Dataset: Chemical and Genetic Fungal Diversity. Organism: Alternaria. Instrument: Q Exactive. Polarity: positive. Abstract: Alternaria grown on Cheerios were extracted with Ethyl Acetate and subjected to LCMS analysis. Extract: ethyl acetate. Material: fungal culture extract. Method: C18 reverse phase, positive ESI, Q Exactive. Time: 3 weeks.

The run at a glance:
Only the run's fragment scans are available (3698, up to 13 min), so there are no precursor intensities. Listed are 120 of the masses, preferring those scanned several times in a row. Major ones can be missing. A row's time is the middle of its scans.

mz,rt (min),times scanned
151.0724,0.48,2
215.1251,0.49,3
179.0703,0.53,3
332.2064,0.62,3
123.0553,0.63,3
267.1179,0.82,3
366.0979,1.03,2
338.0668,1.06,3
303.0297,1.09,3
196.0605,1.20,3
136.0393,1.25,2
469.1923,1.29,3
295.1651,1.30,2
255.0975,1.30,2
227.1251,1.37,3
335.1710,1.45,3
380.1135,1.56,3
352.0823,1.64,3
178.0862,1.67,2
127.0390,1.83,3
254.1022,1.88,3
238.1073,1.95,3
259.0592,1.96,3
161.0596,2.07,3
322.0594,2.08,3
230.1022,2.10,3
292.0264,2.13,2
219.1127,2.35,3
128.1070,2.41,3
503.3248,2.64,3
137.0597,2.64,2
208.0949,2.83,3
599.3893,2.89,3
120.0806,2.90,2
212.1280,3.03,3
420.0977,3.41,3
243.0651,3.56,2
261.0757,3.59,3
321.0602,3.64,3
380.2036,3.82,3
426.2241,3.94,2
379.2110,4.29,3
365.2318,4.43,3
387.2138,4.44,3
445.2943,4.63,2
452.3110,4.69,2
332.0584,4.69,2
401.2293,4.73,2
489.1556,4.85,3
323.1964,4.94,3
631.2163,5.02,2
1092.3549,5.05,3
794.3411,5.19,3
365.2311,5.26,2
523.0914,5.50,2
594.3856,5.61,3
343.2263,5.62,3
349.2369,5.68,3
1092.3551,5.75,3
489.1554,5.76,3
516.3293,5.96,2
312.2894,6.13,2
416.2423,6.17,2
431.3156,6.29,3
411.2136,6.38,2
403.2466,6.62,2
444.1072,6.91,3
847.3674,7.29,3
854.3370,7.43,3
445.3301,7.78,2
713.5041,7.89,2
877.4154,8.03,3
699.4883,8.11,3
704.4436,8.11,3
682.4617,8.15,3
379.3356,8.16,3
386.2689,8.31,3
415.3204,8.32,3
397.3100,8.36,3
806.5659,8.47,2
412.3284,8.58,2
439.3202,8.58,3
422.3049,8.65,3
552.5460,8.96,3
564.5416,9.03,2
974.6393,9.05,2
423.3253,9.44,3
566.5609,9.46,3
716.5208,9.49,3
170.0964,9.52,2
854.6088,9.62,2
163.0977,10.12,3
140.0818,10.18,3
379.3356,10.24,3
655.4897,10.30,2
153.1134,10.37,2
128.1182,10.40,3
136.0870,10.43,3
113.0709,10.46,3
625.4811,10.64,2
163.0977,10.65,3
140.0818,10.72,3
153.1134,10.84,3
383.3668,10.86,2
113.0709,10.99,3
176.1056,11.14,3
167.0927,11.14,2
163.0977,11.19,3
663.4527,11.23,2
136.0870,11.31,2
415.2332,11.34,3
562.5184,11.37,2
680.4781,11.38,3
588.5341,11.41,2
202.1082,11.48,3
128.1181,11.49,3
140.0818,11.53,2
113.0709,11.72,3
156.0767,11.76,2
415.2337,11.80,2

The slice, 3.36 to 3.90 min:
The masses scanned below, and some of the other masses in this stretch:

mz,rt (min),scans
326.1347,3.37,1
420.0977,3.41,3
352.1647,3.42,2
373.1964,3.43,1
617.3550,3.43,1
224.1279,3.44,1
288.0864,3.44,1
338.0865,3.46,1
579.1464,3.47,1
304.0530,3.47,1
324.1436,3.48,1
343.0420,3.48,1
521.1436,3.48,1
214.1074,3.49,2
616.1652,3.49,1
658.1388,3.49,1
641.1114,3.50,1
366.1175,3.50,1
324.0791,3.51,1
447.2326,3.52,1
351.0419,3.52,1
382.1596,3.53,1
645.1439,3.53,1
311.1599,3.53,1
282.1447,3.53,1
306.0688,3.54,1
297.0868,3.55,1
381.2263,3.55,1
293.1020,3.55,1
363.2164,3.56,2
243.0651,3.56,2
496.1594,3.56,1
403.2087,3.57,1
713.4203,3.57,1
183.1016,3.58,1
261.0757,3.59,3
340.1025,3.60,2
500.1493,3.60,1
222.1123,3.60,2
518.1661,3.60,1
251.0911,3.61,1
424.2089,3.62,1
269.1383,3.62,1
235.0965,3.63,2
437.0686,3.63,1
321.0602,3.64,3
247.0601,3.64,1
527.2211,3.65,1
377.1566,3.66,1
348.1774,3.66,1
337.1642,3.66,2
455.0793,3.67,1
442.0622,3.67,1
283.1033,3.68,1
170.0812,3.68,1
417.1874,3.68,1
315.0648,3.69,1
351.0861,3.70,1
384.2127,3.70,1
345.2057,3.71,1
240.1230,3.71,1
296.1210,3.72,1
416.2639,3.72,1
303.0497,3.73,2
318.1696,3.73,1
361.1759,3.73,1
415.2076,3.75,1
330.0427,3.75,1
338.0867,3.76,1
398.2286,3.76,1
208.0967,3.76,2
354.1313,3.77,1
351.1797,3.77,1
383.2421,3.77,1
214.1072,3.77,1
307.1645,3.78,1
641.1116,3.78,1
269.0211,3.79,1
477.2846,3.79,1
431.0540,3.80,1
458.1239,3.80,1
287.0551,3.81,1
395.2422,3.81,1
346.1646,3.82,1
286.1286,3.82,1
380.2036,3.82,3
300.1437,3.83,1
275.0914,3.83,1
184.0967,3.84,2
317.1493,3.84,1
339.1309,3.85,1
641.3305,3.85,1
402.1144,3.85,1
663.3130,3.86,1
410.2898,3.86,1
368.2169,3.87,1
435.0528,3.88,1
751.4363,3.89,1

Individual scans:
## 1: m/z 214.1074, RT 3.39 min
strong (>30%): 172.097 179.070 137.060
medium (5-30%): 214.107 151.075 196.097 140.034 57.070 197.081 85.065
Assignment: Likely formula C10H15NO4 ([M+H]+, ion C10H16NO4+). (p = 0.91).
Peaks: 214.107 precursor; 197.081 C10H13O4+ loss of NH3; 196.097 C10H14NO3+ loss of H2O; 179.070 C10H11O3+ loss of H2O + NH3; 172.097 C8H14NO3+ loss of C2H2O; 151.075 C9H11O2+ loss of CH5NO2; 140.034 C6H6NO3+ loss of C4H10O; 137.060 C8H9O2+ loss of C2H7NO2; 85.065 C5H9O+; 57.070 C4H9+

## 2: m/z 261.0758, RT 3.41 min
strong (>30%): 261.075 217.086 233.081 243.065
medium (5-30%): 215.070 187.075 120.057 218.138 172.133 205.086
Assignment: Ion formula C14H13O5+; adduct and structure open. May be an in-source fragment. (p = 1.00).
Peaks: 261.075 precursor; 243.065 C14H11O4+ loss of H2O; 233.081 C13H13O4+ loss of CO; 217.086 C13H13O3+ loss of CO2; 215.070 C13H11O3+ loss of CH2O2; 205.086 C12H13O3+ loss of C2O2; 187.075 C12H11O2+ loss of C2H2O3; 120.057 C8H8O+•

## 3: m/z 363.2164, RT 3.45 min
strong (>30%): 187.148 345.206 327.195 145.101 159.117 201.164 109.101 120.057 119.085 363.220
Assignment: Formula only (level 4): ion C21H31O5+; adduct uncertain.
Peaks: 363.220 precursor; 345.206 C21H29O4+ loss of H2O; 327.195 C21H27O3+ loss of 2 H2O; 201.164 C15H21+; 187.148 C14H19+; 159.117 C12H15+; 145.101 C11H13+; 120.057 C8H8O+•; 119.085 C9H11+; 109.101 C8H13+

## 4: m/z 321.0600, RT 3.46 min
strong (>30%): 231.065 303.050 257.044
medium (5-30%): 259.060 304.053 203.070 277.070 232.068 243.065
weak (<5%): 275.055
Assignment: Likely formula C15H12O8 ([M+H]+, ion C15H13O8+). (p = 0.99). Likely class: Benzene and substituted derivatives.
Peaks: 303.050 C15H11O7+ loss of H2O; 277.070 C14H13O6+ loss of CO2; 275.055 C14H11O6+ loss of CH2O2; 259.060 C14H11O5+ loss of CH2O3; 257.044 C14H9O5+ loss of CH2O2 + H2O; 243.065 C14H11O4+ loss of CH2O4; 231.065 C13H11O4+ loss of C2H2O4; 203.070 C12H11O3+

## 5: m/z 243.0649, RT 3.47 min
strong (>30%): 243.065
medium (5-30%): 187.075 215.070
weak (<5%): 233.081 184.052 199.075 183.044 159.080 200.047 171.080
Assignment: Ion formula C14H11O4+; adduct and structure open. (p = 1.00).
Peaks: 243.065 precursor; 215.070 C13H11O3+ loss of CO; 200.047 C12H8O3+•; 199.075 C13H11O2+ loss of CO2; 187.075 C12H11O2+ loss of C2O2; 184.052 C12H8O2+•; 183.044 C12H7O2+ loss of C2H4O2; 171.080 C12H11O+ loss of C2O3; 159.080 C11H11O+ loss of C3O3

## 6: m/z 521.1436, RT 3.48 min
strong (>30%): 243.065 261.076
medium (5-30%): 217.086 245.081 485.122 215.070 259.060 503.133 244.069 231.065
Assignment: Tentative composition C28H25O10+. (p = 0.81).
Peaks: 503.133 C28H23O9+ loss of H2O; 485.122 C28H21O8+ loss of 2 H2O; 261.076 C14H13O5+; 259.060 C14H11O5+; 245.081 C14H13O4+; 243.065 C14H11O4+; 231.065 C13H11O4+; 217.086 C13H13O3+; 215.070 C13H11O3+

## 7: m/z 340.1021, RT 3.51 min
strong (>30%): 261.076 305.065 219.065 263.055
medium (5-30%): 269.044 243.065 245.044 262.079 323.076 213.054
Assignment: Likely formula C15H14O8 ([M+NH4]+, ion C15H18NO8+). (p = 0.99).
Structure candidates for C15H14O8 [M+NH4]+, most likely first: COc1cc(O)c(C(=O)O)c(C2=CC(=O)OC2(C)CC(=O)O)c1 30%; COc1cc(O)c2c(c1)C1(CC(=O)O)OC(=O)CC1(C)OC2=O 16%; COc1cc(O)c2c(c1)C(=CC(=O)O)C(C)(CC(=O)O)OC2=O 14%; COc1cc(O)c2c(c1)C1(CC(=O)OC1(C)CC(=O)O)OC2=O 6%; something else 34%
Peaks: 323.076 C15H15O8+ loss of NH3; 305.065 C15H13O7+ loss of H2O + NH3; 269.044 C15H9O5+; 263.055 C13H11O6+ loss of C2H7NO2; 261.076 C14H13O5+ loss of CH5NO3; 245.044 C13H9O5+; 243.065 C14H11O4+; 219.065 C12H11O4+; 213.054 C13H9O3+

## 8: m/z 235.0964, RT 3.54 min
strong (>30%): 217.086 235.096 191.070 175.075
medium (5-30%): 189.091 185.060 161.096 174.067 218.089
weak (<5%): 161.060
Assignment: Likely formula C13H14O4 ([M+H]+, ion C13H15O4+). (p = 0.83).
Peaks: 235.096 precursor; 217.086 C13H13O3+ loss of H2O; 191.070 C11H11O3+ loss of C2H4O; 189.091 C12H13O2+ loss of CH2O2; 185.060 C12H9O2+; 175.075 C11H11O2+ loss of C2H4O2; 174.067 C11H10O2+•; 161.096 C11H13O+ loss of C2H2O3

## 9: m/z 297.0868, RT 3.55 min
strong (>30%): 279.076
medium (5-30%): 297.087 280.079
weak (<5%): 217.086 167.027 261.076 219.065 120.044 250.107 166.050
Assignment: Likely formula C16H12N2O4 ([M+H]+, ion C16H13N2O4+). (p = 0.75).
Structure candidates for C16H12N2O4 [M+H]+, most likely first: 3-hydroxy-3-(3-hydroxy-2-oxo-1H-indol-3-yl)-1H-indol-2-one, O=C1Nc2ccccc2C1(O)C1(O)C(=O)Nc2ccccc21 13%; something else 87%
Peaks: 297.087 precursor; 279.076 C16H11N2O3+ loss of H2O

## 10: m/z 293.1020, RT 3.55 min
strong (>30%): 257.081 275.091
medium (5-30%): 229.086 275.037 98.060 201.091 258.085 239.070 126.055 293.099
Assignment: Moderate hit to Altenuene, COc1cc(O)c2c(c1)C1=CC(O)C(O)CC1(C)OC2=O; C15H16O6 as [M+H]+. The formula is firmer than the structure. Belongs to Organoheterocyclic compounds / Benzopyrans.
Peaks: 293.099 precursor; 275.091 C15H15O5+ loss of H2O; 257.081 C15H13O4+ loss of 2 H2O; 239.070 C15H11O3+ loss of 3 H2O; 229.086 C14H13O3+ loss of CH2O2 + H2O; 201.091 C13H13O2+ loss of C2H4O4

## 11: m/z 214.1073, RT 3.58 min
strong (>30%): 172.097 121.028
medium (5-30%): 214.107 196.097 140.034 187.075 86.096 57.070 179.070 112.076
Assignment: Likely formula C10H15NO4 ([M+H]+, ion C10H16NO4+). (p = 0.92).
Peaks: 214.107 precursor; 196.097 C10H14NO3+ loss of H2O; 179.070 C10H11O3+ loss of H2O + NH3; 172.097 C8H14NO3+ loss of C2H2O; 140.034 C6H6NO3+ loss of C4H10O; 121.028 C7H5O2+; 112.076 C6H10NO+; 86.096 C5H12N+; 57.070 C4H9+

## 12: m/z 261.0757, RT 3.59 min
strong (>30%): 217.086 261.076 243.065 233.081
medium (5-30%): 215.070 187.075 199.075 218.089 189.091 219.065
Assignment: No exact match. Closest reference: Genoketide A1, CC(=O)Cc1cc2cccc(O)c2c(O)c1C(C)=O ([M+H]+ 259.0965), shifted by +1.9793 (+O -CH2). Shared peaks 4, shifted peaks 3. That gives C14H12O5 ([M+H]+). Treat the relationship as a lead only.
Peaks: 261.076 precursor; 243.065 C14H11O4+ loss of H2O; 219.065 C12H11O4+ loss of C2H2O; 217.086 C13H13O3+ loss of CO2; 215.070 C13H11O3+ loss of CH2O2; 199.075 C13H11O2+ loss of CH2O3; 187.075 C12H11O2+ loss of C2H2O3

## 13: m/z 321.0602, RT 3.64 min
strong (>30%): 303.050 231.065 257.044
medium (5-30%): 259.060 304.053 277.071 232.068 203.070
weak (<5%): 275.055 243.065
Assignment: Likely formula C15H12O8 ([M+H]+, ion C15H13O8+). (p = 0.99). Likely class: Benzene and substituted derivatives.
Peaks: 303.050 C15H11O7+ loss of H2O; 277.071 C14H13O6+ loss of CO2; 275.055 C14H11O6+ loss of CH2O2; 259.060 C14H11O5+ loss of CH2O3; 257.044 C14H9O5+ loss of CH2O2 + H2O; 231.065 C13H11O4+ loss of C2H2O4; 203.070 C12H11O3+

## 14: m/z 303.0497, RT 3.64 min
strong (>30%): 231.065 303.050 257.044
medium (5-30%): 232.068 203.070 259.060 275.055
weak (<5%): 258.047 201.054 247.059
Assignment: Ion formula C15H11O7+; adduct and structure open. (p = 1.00).
Peaks: 303.050 precursor; 275.055 C14H11O6+ loss of CO; 259.060 C14H11O5+ loss of CO2; 257.044 C14H9O5+ loss of CH2O2; 231.065 C13H11O4+ loss of C2O3; 203.070 C12H11O3+ loss of C3O4

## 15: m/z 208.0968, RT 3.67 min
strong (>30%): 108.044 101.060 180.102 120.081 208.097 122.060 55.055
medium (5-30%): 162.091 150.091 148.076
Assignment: Ion formula C11H14NO3+; adduct and structure open. (p = 0.99).
Peaks: 208.097 precursor; 180.102 C10H14NO2+ loss of CO; 162.091 C10H12NO+ loss of CH2O2; 150.091 C9H12NO+ loss of C2H2O2; 148.076 C9H10NO+ loss of C2H4O2; 122.060 C7H8NO+ loss of C4H6O2; 120.081 C8H10N+ loss of C3H4O3; 108.044 C6H6NO+; 101.060 C5H9O2+; 55.055 C4H7+

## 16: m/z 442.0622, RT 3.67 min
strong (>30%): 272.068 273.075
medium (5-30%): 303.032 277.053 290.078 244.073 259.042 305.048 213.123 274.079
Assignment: Formula candidates: C18H20NO8S2+, score 0.51. Under C18H20NO8S2+: fragment formulas: 305.048 C15H13O5S+, 303.032 C15H11O5S+, 277.053 C14H13O4S+, 273.075 C15H13O5+, 259.042 C14H11O3S+.

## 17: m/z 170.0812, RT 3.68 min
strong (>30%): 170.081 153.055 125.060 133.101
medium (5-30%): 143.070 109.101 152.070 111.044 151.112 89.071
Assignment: Ion formula C8H12NO3+; adduct and structure open. (p = 1.00).
Structure candidates, most likely first: 2',4'-dihydroxyacetophenone, CC(=O)c1ccc(O)cc1O as [M+NH4]+ 8%; 6-hydroxydopamine, NCCc1cc(O)c(O)cc1O as [M+H]+ 4%; something else 88%
Peaks: 170.081 precursor; 153.055 C8H9O3+ loss of NH3; 152.070 C8H10NO2+ loss of H2O; 143.070 C7H11O3+ loss of HCN; 125.060 C7H9O2+ loss of CH3NO; 111.044 C6H7O2+ loss of C2H5NO

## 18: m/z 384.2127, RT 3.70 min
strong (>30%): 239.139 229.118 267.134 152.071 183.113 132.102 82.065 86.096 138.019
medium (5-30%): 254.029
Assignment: Likely formula C18H29N3O6 ([M+H]+, ion C18H30N3O6+). (p = 0.74).
Peaks: 267.134 C13H19N2O4+; 239.139 C12H19N2O3+; 229.118 C10H17N2O4+; 183.113 C9H15N2O2+; 152.071 C8H10NO2+; 138.019 C6H4NO3+; 132.102 C6H14NO2+; 86.096 C5H12N+; 82.065 C5H8N+

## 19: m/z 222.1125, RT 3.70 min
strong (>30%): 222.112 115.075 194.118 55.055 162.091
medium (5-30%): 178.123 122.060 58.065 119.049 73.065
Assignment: Ion formula C12H16NO3+; adduct and structure open. (p = 0.99).
Peaks: 222.112 precursor; 194.118 C11H16NO2+ loss of CO; 178.123 C11H16NO+ loss of CO2; 162.091 C10H12NO+ loss of C2H4O2; 122.060 C7H8NO+; 119.049 C8H7O+; 115.075 C6H11O2+; 73.065 C4H9O+; 58.065 C3H8N+; 55.055 C4H7+

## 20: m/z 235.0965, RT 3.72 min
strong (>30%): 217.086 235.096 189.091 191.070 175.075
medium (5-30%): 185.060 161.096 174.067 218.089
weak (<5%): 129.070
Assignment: Likely formula C13H14O4 ([M+H]+, ion C13H15O4+). (p = 0.83).
Peaks: 235.096 precursor; 217.086 C13H13O3+ loss of H2O; 191.070 C11H11O3+ loss of C2H4O; 189.091 C12H13O2+ loss of CH2O2; 185.060 C12H9O2+; 175.075 C11H11O2+ loss of C2H4O2; 161.096 C11H13O+ loss of C2H2O3

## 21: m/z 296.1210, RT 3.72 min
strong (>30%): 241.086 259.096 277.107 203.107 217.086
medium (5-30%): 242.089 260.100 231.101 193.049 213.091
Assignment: Unknown.

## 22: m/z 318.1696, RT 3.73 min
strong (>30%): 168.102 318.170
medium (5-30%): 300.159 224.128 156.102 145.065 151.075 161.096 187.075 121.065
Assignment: Ion formula C18H24NO4+; adduct and structure open. (p = 1.00).
Peaks: 318.170 precursor; 300.159 C18H22NO3+ loss of H2O; 224.128 C12H18NO3+ loss of C6H6O; 187.075 C12H11O2+; 168.102 C9H14NO2+; 161.096 C11H13O+; 156.102 C8H14NO2+; 151.075 C9H11O2+; 145.065 C10H9O+; 121.065 C8H9O+

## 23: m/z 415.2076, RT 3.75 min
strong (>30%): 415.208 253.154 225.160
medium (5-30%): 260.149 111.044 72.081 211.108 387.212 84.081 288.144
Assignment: Formula candidates: C19H31N2O8+, score 0.52. The first would be C19H30N2O8 as [M+H]+. Under C19H31N2O8+: assigned product ions: 387.212 C18H31N2O7+, 288.144 C13H22NO6+, 260.149 C12H22NO5+, 253.154 C13H21N2O3+, 225.160 C12H21N2O2+, 211.108 C10H15N2O3+, 111.044 C6H7O2+, 84.081 C5H10N+, 72.081 C4H10N+. Mass differences fit CO to 387.212, C6H10O5 to 253.154.

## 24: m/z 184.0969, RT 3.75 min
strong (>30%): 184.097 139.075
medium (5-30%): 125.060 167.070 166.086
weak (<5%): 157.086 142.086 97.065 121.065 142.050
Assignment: Likely formula C9H13NO3 ([M+H]+, ion C9H14NO3+). (p = 0.93).
Structure candidates for C9H13NO3 [M+H]+, most likely first: 3-Aipta, CC(=O)C1=C(O)C(C(C)C)NC1=O 15%; something else 85%
Peaks: 184.097 precursor; 167.070 C9H11O3+ loss of NH3; 166.086 C9H12NO2+ loss of H2O; 157.086 C8H13O3+ loss of HCN; 142.086 C7H12NO2+ loss of C2H2O; 142.050 C6H8NO3+ loss of C3H6; 139.075 C8H11O2+ loss of CH3NO; 125.060 C7H9O2+ loss of C2H5NO; 121.065 C8H9O+ loss of CH5NO2; 97.065 C6H9O+ loss of C3H5NO2

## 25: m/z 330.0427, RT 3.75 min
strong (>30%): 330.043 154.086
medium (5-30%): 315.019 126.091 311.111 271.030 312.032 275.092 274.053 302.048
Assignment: Likely formula C16H11NO5S ([M+H]+, ion C16H12NO5S+).

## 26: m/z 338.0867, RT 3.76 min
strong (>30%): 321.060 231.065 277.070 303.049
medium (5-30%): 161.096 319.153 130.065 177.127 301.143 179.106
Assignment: Tentatively alternarian acid, COc1cc(O)c(C(=O)O)c(-c2c(C)cc(C(=O)O)oc2=O)c1 or a related isomer (C15H12O8, [M+NH4]+). (p = 0.56).
Structure candidates for C15H12O8 [M+NH4]+, most likely first: alternarian acid, COc1cc(O)c(C(=O)O)c(-c2c(C)cc(C(=O)O)oc2=O)c1 20%; COc1cc(O)cc(-c2c(C)cc(C(=O)O)oc2=O)c1C(=O)O 6%; COc1cc(O)c(C(=O)O)c(-c2c(C)cc(=O)oc2C(=O)O)c1 4%; something else 70%
Peaks: 321.060 C15H13O8+ loss of NH3; 303.049 C15H11O7+ loss of H2O + NH3; 277.070 C14H13O6+ loss of CH3NO2; 231.065 C13H11O4+; 161.096 C11H13O+

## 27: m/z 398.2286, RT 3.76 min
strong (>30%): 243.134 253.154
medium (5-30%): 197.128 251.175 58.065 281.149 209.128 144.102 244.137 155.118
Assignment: Likely formula C19H31N3O6 ([M+H]+, ion C19H32N3O6+). A better scan would help confirm this. (p = 0.73).
Peaks: 281.149 C14H21N2O4+; 253.154 C13H21N2O3+; 251.175 C14H23N2O2+; 243.134 C11H19N2O4+; 209.128 C11H17N2O2+; 197.128 C10H17N2O2+; 155.118 C8H15N2O+; 144.102 C7H14NO2+; 58.065 C3H8N+

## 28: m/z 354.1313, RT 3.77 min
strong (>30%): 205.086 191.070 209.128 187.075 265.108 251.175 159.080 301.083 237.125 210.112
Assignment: Probably not a sample metabolite as such: calcium adduct ion, CaC11H26N2O8+. (p = 0.66)

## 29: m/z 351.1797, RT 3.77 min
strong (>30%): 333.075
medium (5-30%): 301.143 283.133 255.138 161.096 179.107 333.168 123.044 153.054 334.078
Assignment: Likely formula C19H26O6 ([M+H]+, ion C19H27O6+). (p = 0.84).
Structure candidates for C19H26O6 [M+H]+, most likely first: COC(=O)C(C)=CCCC(C)=CCC1(CC(=O)O)CC(=O)CCC1=O 7%; C=C(CCC(=O)O)C1CCC2(C)OC3=C(CC12)C(=O)C(OC)CC3O (in silico) 3%; something else 90%
Peaks: 333.168 C19H25O5+ loss of H2O; 301.143 C18H21O4+; 283.133 C18H19O3+; 255.138 C17H19O2+; 179.107 C11H15O2+; 161.096 C11H13O+; 153.054 C8H9O3+; 123.044 C7H7O2+

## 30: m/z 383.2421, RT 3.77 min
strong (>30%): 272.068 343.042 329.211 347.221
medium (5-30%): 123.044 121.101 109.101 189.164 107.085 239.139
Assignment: Mass differences fit 2 H2O to 347.221, 3 H2O to 329.211. Fragments with one fitting formula: 123.044 C7H7O2+, 121.101 C9H13+, 109.101 C8H13+, 107.085 C8H11+.

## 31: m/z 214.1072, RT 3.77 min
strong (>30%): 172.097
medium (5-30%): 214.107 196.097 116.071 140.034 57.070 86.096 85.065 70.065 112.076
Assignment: Likely formula C10H15NO4 ([M+H]+, ion C10H16NO4+). (p = 0.92).
Peaks: 214.107 precursor; 196.097 C10H14NO3+ loss of H2O; 172.097 C8H14NO3+ loss of C2H2O; 140.034 C6H6NO3+ loss of C4H10O; 116.071 C5H10NO2+ loss of C5H6O2; 112.076 C6H10NO+; 86.096 C5H12N+; 85.065 C5H9O+; 70.065 C4H8N+; 57.070 C4H9+

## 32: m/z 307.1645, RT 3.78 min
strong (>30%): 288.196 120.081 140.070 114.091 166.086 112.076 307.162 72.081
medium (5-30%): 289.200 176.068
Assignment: Likely formula C16H22N2O4 ([M+H]+, ion C16H23N2O4+). (p = 0.92). Likely class: Carboxylic acids and derivatives.
Structure candidates for C16H22N2O4 [M+H]+, most likely first: Acetyl-valyl-phenylalanine, CC(=O)NC(C(=O)NC(Cc1ccccc1)C(=O)O)C(C)C 15%; something else 85%
Peaks: 307.162 precursor; 166.086 C9H12NO2+; 140.070 C7H10NO2+; 120.081 C8H10N+; 114.091 C6H12NO+; 112.076 C6H10NO+; 72.081 C4H10N+

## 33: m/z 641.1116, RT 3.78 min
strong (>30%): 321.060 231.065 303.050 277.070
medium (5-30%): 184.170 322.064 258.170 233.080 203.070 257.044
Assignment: Elutes with scan 26, and the two masses fit one molecule, C15H12O8, as [M+NH4]+ there and [2M+H]+ here. The ion is then C30H25O16+.
Peaks: 321.060 C15H13O8+; 303.050 C15H11O7+; 277.070 C14H13O6+; 257.044 C14H9O5+; 233.080 C13H13O4+; 231.065 C13H11O4+; 203.070 C12H11O3+

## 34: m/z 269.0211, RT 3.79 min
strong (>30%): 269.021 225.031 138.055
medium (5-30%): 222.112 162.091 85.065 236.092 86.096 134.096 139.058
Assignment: Mass differences fit CO2 to 225.031. Fragments with one fitting formula: 138.055 C7H8NO2+.

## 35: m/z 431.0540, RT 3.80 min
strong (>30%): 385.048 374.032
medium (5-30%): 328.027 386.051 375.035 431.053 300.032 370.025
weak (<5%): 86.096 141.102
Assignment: Likely formula C19H14N2O8S ([M+H]+, ion C19H15N2O8S+). (p = 0.77). Likely class: Carboxylic acids and derivatives.
Peaks: 431.053 precursor; 385.048 C18H13N2O6S+ loss of CH2O2; 374.032 C17H12NO7S+ loss of C2H3NO; 328.027 C16H10NO5S+; 300.032 C15H10NO4S+

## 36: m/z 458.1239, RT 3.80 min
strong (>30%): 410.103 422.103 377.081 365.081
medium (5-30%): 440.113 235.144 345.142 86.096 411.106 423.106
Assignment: Tentative composition C21H25NNaO7S+. This ion alone may not settle the call. (p = 0.72).
Peaks: 440.113 C21H23NNaO6S+ loss of H2O; 410.103 C20H21NNaO5S+ loss of CH4O2; 365.081 C19H18NaO4S+ loss of C2H7NO3; 86.096 C5H12N+

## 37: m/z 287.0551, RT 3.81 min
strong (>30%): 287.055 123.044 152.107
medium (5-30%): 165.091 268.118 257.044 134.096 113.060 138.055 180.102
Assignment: Tentative composition C15H11O6+.

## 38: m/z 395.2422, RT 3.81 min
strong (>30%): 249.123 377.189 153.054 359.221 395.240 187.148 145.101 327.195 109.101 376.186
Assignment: Likely formula C22H34O6 ([M+H]+, ion C22H35O6+). (p = 0.84). Likely class: Prenol lipids.
Structure candidates for C22H34O6 [M+H]+, most likely first: Guignardone W, COC1CC(O)C2=C(CC3C(C(C)=CCC(O)C(C)(C)O)CCC3(C)O2)C1=O 35%; something else 65%
Peaks: 395.240 precursor; 359.221 C22H31O4+ loss of 2 H2O; 327.195 C21H27O3+; 187.148 C14H19+; 153.054 C8H9O3+; 145.101 C11H13+; 109.101 C8H13+

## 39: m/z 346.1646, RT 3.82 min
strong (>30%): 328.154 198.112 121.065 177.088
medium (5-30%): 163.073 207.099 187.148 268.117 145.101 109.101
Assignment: Likely formula C19H23NO5 ([M+H]+, ion C19H24NO5+). (p = 0.78).
Peaks: 328.154 C19H22NO4+ loss of H2O; 268.117 C13H18NO5+ loss of C6H6; 198.112 C10H16NO3+; 187.148 C14H19+; 145.101 C11H13+; 121.065 C8H9O+; 109.101 C8H13+

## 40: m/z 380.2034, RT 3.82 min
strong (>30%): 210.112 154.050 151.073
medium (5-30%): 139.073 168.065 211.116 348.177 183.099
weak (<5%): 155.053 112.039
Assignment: Fragments with one fitting formula: 168.065 C8H10NO3+, 154.050 C7H8NO3+.

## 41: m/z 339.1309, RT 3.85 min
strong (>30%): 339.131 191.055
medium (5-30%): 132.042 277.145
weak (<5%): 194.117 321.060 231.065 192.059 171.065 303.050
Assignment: Tentative composition C17H20N2NaO4+. This ion alone may not settle the call. (p = 0.80).
Peaks: 339.131 precursor; 231.065 C13H11O4+; 194.117 C11H16NO2+; 191.055 C8H10NNaO3+•; 171.065 C8H11O4+; 132.042 C6H7NNaO+

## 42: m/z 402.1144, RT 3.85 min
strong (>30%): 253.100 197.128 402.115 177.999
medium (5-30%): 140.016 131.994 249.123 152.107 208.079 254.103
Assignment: Formula candidates: C16H24N3O5S2+, score 0.53. The first would be C16H23N3O5S2 as [M+H]+. Under C16H24N3O5S2+: fragment formulas: 253.100 C12H17N2O2S+, 249.123 C13H17N2O3+, 208.079 C11H14NOS+, 197.128 C10H17N2O2+, 177.999 C5H8NO2S2+, 152.107 C9H14NO+, 140.016 C6H6NOS+.

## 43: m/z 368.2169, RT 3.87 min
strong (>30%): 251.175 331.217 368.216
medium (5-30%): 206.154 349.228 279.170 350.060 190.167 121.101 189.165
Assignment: Fragments with one fitting formula: 121.101 C9H13+.

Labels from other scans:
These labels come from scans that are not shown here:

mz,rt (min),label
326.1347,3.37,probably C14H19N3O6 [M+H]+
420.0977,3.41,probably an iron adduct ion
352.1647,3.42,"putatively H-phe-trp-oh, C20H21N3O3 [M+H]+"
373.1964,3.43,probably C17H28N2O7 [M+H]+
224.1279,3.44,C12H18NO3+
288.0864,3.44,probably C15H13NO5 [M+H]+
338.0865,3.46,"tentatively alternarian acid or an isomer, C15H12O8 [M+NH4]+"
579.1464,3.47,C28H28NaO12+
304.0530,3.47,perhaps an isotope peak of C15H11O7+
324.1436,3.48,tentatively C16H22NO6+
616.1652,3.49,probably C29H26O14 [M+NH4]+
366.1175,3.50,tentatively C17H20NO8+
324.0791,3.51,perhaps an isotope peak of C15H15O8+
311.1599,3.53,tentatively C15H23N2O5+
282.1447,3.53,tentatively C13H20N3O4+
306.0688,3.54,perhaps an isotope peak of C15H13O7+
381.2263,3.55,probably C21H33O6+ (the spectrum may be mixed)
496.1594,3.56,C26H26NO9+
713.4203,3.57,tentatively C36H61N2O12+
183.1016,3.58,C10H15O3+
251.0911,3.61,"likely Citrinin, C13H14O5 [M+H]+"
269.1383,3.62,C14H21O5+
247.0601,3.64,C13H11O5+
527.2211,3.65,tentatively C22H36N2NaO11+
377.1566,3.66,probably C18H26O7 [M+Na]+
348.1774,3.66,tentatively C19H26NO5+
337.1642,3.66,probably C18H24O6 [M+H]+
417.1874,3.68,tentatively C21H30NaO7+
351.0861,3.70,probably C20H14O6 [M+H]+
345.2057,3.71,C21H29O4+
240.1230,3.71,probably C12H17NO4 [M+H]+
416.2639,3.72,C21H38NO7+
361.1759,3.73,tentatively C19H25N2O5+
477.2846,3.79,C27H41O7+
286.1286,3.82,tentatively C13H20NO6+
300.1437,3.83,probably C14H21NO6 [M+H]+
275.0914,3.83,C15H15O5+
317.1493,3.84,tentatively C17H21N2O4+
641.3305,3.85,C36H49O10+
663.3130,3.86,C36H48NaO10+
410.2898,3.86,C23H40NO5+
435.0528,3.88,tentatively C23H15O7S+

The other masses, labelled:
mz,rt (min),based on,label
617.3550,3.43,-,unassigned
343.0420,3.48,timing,probably [M+Na]+ of the molecule that gives 338.0865 (tentatively alternarian acid or an isomer)
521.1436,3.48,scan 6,tentatively C28H25O10+
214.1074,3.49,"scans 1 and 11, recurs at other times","probably C10H15NO4 [M+H]+ (perhaps background, or a peak's tail)"
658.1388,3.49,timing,probably [2M+NH4]+ of the molecule that gives 338.0865 (tentatively alternarian acid or an isomer)
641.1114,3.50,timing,probably [2M+H]+ of the molecule that gives 338.0865 (tentatively alternarian acid or an isomer)
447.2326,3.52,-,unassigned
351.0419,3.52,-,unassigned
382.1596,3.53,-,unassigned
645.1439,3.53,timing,probably [2M+H]+ of the molecule that gives 340.1025 (C15H14O8)
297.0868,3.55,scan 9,probably C16H12N2O4 [M+H]+
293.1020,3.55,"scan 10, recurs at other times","tentatively Altenuene or an isomer, C15H16O6 [M+H]+ (perhaps background, or a peak's tail)"
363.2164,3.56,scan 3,C21H31O5+
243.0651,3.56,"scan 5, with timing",probably [M+H-H2O]+ of the molecule that gives 261.0757 (C14H12O5)
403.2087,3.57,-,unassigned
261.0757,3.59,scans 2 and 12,probably C14H12O5 [M+H]+
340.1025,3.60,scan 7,probably C15H14O8 [M+NH4]+
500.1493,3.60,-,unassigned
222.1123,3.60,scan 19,C12H16NO3+
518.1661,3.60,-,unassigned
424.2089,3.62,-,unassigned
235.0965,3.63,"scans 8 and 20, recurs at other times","probably C13H14O4 [M+H]+ (perhaps background, or a peak's tail)"
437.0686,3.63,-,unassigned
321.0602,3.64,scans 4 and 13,probably C15H12O8 [M+H]+
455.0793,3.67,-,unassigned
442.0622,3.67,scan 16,unassigned
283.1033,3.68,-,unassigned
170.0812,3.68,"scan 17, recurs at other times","C8H12NO3+ (perhaps background, or a peak's tail)"
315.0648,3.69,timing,probably [M+H-2H2O]+ of the molecule that gives 351.0861 (C20H14O6)
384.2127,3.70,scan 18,probably C18H29N3O6 [M+H]+
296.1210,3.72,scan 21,unassigned
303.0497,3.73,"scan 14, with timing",probably [M+H-H2O]+ of the molecule that gives 338.0867 (tentatively alternarian acid or an isomer)
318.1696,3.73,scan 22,C18H24NO4+
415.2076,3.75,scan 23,unassigned
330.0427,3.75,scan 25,probably C16H11NO5S [M+H]+
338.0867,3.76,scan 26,"tentatively alternarian acid or an isomer, C15H12O8 [M+NH4]+"
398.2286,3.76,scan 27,probably C19H31N3O6 [M+H]+
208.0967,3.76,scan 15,C11H14NO3+
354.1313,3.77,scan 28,probably a calcium adduct ion
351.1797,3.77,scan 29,probably C19H26O6 [M+H]+
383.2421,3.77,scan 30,unassigned
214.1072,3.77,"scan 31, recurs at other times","probably C10H15NO4 [M+H]+ (perhaps background, or a peak's tail)"
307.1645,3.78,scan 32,probably C16H22N2O4 [M+H]+
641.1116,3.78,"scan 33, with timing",probably [2M+H]+ of the molecule that gives 338.0867 (tentatively alternarian acid or an isomer)
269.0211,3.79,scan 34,unassigned
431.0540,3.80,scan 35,probably C19H14N2O8S [M+H]+
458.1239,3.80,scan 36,tentatively C21H25NNaO7S+
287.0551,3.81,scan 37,tentatively C15H11O6+
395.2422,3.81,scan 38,probably C22H34O6 [M+H]+
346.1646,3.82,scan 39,probably C19H23NO5 [M+H]+
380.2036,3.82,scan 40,unassigned
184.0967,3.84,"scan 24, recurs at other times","probably C9H13NO3 [M+H]+ (perhaps background, or a peak's tail)"
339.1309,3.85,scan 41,tentatively C17H20N2NaO4+
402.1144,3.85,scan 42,unassigned
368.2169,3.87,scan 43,unassigned
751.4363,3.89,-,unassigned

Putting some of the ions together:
- At 3.46 min, 4 masses probably come from one molecule, tentatively alternarian acid or an isomer (C15H12O8): 338.0865 [M+NH4]+, 343.0420 [M+Na]+, 641.1114 [2M+H]+ and 658.1388 [2M+NH4]+.
- At 3.59 min, 2 masses probably come from one molecule, C14H12O5: 261.0757 [M+H]+ and 243.0651 [M+H-H2O]+.
- At 3.60 min, 2 masses probably come from one molecule, C15H14O8: 340.1025 [M+NH4]+ and 645.1439 [2M+H]+.
- At 3.70 min, 2 masses probably come from one molecule, C20H14O6: 351.0861 [M+H]+ and 315.0648 [M+H-2H2O]+.
- At 3.76 min, 3 masses probably come from one molecule, tentatively alternarian acid or an isomer (C15H12O8): 338.0867 [M+NH4]+, 303.0497 [M+H-H2O]+ and 641.1116 [2M+H]+.